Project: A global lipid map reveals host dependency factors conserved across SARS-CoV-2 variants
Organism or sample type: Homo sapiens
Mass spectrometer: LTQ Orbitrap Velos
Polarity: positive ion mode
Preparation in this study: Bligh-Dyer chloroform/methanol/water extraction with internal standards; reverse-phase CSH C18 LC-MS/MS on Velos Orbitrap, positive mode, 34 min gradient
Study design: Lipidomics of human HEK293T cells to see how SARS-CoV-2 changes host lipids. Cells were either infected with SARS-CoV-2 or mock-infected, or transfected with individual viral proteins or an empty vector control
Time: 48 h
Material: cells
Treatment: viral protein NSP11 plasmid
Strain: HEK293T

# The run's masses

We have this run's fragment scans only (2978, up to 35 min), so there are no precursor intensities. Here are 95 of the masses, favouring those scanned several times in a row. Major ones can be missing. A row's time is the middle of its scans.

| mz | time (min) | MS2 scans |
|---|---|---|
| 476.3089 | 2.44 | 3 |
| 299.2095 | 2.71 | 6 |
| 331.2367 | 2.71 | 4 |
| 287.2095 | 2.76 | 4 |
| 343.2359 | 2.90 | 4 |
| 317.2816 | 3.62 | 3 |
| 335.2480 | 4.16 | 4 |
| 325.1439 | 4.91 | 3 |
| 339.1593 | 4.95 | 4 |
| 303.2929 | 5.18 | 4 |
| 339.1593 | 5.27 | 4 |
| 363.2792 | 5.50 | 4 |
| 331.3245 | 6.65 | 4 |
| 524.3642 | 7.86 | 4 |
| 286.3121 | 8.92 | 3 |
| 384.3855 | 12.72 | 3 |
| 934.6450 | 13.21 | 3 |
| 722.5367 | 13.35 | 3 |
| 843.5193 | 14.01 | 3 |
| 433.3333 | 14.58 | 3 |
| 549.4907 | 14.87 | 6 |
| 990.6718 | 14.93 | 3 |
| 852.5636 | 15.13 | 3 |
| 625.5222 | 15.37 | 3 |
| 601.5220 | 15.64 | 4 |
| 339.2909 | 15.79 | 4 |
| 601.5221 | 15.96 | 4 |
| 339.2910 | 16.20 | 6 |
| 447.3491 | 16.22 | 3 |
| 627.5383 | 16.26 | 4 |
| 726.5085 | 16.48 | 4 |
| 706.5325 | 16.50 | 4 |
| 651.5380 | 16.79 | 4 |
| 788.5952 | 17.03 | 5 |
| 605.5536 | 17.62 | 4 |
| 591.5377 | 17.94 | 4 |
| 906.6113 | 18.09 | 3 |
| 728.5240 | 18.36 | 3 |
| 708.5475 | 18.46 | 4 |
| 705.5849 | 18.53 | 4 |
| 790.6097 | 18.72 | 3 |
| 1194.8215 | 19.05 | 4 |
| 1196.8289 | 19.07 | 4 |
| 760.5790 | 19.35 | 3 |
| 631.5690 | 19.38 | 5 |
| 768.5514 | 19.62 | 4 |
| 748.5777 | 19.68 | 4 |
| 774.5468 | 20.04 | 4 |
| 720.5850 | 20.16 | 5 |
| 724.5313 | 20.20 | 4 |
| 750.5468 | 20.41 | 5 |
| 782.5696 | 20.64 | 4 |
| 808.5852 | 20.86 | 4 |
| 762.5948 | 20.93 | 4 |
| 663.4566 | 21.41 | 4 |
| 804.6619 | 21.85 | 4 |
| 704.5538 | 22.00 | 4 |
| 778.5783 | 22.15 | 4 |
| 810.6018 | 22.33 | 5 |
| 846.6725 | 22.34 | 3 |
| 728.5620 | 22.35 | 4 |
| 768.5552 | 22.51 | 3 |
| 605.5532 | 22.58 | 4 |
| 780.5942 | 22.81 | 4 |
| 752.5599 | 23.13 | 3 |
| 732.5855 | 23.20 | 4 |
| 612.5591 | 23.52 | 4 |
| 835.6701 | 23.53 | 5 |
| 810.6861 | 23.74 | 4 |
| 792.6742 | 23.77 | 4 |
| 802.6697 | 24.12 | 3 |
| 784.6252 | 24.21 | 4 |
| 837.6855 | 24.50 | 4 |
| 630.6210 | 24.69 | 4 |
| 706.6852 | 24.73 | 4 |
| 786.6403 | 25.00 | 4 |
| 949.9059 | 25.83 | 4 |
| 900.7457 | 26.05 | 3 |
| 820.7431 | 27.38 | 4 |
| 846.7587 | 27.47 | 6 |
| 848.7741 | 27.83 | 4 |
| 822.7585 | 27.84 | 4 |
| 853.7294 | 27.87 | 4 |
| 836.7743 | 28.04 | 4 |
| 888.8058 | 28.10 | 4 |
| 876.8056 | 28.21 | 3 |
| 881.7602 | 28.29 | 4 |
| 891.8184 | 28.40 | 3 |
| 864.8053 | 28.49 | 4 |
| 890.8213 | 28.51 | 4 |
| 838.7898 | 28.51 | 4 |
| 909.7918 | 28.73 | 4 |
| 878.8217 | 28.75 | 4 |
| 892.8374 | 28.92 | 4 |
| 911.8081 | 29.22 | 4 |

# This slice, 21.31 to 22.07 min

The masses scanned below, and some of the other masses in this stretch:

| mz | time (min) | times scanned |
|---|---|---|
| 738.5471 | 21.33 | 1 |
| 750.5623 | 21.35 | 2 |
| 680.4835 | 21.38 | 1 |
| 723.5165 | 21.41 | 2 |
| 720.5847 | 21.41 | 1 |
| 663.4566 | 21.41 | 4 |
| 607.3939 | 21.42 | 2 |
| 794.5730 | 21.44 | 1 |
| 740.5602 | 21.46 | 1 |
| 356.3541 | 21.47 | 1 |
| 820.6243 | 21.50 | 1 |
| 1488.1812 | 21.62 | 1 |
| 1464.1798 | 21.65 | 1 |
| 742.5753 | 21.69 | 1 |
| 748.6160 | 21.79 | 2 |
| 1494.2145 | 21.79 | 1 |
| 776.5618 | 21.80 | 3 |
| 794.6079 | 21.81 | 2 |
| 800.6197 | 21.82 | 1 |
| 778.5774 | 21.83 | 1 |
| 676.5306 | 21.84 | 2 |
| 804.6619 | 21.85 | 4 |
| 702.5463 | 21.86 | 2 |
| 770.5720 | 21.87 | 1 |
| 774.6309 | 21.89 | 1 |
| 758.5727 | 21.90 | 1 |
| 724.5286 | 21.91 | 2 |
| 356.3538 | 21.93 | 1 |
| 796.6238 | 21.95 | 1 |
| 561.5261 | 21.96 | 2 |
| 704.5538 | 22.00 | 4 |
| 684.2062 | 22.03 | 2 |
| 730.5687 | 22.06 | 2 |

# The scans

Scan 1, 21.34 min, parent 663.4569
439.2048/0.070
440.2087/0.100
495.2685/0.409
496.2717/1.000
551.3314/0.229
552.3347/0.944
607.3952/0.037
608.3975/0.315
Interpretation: Likely Tris(2,4-di-tert-butylphenyl)phosphate, CC(C)(C)c1ccc(OP(=O)(Oc2ccc(C(C)(C)C)cc2C(C)(C)C)Oc2ccc(C(C)(C)C)cc2C(C)(C)C)c(C(C)(C)C)c1 (C42H63O4P, [M+H]+).

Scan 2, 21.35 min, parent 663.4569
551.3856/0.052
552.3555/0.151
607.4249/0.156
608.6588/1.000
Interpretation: Ion formula C42H64O4P+; adduct and structure open. A better scan would help confirm this. Some main peaks are unassigned, so the spectrum may be mixed.

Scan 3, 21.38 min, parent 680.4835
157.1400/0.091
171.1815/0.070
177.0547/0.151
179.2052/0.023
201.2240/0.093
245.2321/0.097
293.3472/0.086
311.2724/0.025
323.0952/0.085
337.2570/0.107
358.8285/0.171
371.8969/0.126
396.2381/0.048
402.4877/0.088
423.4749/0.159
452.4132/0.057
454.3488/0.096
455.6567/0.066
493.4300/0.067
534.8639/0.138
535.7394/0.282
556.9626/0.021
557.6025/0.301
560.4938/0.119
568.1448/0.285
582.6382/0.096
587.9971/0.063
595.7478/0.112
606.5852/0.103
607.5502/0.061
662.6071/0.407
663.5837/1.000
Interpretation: Ion formula C42H67NO4P+; adduct and structure open. This ion alone may not settle the call. Some main peaks are unassigned, so the spectrum may be mixed.

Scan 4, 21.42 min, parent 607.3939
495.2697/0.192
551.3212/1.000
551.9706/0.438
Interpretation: Best ion formula, uncertain: C38H56O4P+. A better scan would help confirm this. Some main peaks are unassigned, so the spectrum may be mixed.

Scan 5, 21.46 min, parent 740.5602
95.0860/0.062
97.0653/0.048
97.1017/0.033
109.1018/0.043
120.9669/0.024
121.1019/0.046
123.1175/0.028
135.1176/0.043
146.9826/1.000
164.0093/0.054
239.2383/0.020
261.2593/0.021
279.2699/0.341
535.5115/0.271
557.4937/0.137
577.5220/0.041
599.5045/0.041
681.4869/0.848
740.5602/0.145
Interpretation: Ion C40H80NNaO7P+, likely [M+Na]+ of C40H80NO7P; structure open.
Fragment ions: 740.5602 C40H80NNaO7P+ (precursor); 681.4869 C37H71NaO7P+; 577.5220 C37H69O4+; 557.4937 C35H66NaO3+; 535.5115 C35H67O3+; 279.2699 C19H35O+; 164.0093 C2H8NNaO4P+; 146.9826 C2H5NaO4P+; 135.1176 C10H15+; 121.1019 C9H13+; 109.1018 C8H13+; 97.0653 C6H9O+; 95.0860 C7H11+

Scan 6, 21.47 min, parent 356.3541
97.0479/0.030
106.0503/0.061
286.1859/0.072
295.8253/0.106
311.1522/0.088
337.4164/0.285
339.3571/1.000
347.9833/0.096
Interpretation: Best ion formula, uncertain: C22H46NO2+. Some main peaks are unassigned, so the spectrum may be mixed.

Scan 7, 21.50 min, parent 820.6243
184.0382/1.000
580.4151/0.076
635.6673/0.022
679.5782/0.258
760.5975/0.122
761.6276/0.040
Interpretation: Ion C48H87NO7P+, likely [M+H]+ of C48H86NO7P; structure open. A better scan would help confirm this.
Fragment ions: 580.4151 C33H59NO5P+; 184.0382 C4H11NO5P+

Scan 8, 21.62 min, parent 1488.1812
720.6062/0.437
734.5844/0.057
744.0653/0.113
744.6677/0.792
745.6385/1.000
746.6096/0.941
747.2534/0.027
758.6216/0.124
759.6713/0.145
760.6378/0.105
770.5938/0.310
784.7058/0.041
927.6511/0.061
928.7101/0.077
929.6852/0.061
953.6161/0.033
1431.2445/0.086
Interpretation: Best ion formula, uncertain: C84H165N2O14P2+. This ion alone may not settle the call. Some main peaks are unassigned, so the spectrum may be mixed.

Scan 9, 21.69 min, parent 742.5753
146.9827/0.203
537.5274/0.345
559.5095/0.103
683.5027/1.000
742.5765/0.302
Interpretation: Ion C40H82NNaO7P+, likely [M+Na]+ of C40H82NO7P; structure open.
Fragment ions: 742.5765 C40H82NNaO7P+ (precursor); 683.5027 C37H73NaO7P+; 559.5095 C35H68NaO3+; 537.5274 C35H69O3+; 146.9827 C2H5NaO4P+

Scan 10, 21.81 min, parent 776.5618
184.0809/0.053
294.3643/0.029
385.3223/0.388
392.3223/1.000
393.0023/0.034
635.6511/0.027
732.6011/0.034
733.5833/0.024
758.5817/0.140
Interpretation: Ion formula C45H79NO7P+; adduct and structure open. Class: Glycerophospholipids. A better scan would help confirm this.

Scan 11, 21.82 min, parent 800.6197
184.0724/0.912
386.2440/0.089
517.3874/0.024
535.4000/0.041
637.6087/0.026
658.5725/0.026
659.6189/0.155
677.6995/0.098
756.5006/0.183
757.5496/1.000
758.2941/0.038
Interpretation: Ion formula C45H87NO8P+; adduct and structure open. Some main peaks are unassigned, so the spectrum may be mixed.

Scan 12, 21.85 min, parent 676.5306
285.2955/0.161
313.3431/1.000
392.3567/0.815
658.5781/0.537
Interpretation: Ion formula C37H75NO7P+; adduct and structure open. A better scan would help confirm this. Some main peaks are unassigned, so the spectrum may be mixed.

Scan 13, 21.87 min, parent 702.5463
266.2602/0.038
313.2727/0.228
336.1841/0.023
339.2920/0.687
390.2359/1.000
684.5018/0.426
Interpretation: Best ion formula, uncertain: C39H77NO7P+. Some main peaks are unassigned, so the spectrum may be mixed.

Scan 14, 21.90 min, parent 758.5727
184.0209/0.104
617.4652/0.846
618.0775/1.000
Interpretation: Best ion formula, uncertain: C42H81NO8P+. A better scan would help confirm this. Some main peaks are unassigned, so the spectrum may be mixed.

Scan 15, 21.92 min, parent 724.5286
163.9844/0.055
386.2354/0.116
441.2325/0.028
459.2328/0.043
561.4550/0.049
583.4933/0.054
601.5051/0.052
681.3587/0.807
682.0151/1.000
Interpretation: Ion formula C39H76NNaO7P+; adduct and structure open. A better scan would help confirm this. Some main peaks are unassigned, so the spectrum may be mixed.

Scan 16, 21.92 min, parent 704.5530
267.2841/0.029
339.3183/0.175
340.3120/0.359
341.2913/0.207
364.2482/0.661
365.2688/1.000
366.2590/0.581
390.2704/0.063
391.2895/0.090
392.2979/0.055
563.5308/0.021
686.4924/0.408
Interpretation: Best ion formula, uncertain: C39H77NO7P+. The selected precursor is its M+2 isotope peak.

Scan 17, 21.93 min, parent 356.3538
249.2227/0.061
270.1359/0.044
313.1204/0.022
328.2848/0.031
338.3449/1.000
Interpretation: Ion formula C22H46NO2+; adduct and structure open.

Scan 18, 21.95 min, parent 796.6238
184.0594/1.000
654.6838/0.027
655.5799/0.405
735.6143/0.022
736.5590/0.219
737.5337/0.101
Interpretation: Best ion formula, uncertain: C46H87NO7P+. A better scan would help confirm this.

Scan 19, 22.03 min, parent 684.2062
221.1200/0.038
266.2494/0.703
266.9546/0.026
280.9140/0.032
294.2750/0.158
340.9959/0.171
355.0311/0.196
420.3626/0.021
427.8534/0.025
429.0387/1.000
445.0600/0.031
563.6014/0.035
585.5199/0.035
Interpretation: Reads as siloxane background ion. A better scan would help confirm this.

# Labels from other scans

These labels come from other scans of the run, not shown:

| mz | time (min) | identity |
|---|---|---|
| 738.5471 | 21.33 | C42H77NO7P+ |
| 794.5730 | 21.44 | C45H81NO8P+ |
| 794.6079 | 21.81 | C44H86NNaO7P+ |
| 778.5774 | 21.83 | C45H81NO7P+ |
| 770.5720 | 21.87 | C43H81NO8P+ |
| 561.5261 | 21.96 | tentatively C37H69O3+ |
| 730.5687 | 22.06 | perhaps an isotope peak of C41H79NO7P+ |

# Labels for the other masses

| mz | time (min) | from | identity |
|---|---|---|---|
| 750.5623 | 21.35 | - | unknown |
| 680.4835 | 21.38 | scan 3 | probably C42H67NO4P+ (the spectrum may be mixed) |
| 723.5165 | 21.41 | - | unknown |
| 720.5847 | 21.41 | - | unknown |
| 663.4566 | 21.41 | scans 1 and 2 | likely Tris(2,4-di-tert-butylphenyl)phosphate, C42H63O4P [M+H]+, usually a lab contaminant |
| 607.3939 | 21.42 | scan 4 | tentatively C38H56O4P+ (the spectrum may be mixed) |
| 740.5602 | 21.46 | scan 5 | probably C40H80NO7P [M+Na]+ |
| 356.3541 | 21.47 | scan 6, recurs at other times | tentatively C22H46NO2+ (the spectrum may be mixed) (perhaps background, or a peak's tail) |
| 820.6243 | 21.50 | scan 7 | probably C48H86NO7P [M+H]+ |
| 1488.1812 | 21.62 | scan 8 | tentatively C84H165N2O14P2+ (the spectrum may be mixed) |
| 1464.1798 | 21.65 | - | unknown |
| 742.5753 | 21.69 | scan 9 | probably C40H82NO7P [M+Na]+ |
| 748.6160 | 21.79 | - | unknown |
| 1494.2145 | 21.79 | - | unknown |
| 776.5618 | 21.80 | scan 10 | probably C45H79NO7P+ |
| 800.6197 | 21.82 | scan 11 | probably C45H87NO8P+ (the spectrum may be mixed) |
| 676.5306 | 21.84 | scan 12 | probably C37H75NO7P+ (the spectrum may be mixed) |
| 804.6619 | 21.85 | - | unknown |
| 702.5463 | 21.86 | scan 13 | tentatively C39H77NO7P+ (the spectrum may be mixed) |
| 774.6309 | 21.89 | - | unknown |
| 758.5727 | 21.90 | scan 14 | tentatively C42H81NO8P+ (the spectrum may be mixed) |
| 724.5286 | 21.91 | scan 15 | probably C39H76NNaO7P+ (the spectrum may be mixed) |
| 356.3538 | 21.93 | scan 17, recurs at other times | probably C22H46NO2+ (perhaps background, or a peak's tail) |
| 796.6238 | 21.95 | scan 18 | tentatively C46H87NO7P+ |
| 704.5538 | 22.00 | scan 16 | perhaps an isotope peak of C39H77NO7P+ |
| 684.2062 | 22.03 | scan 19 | probably a siloxane background ion |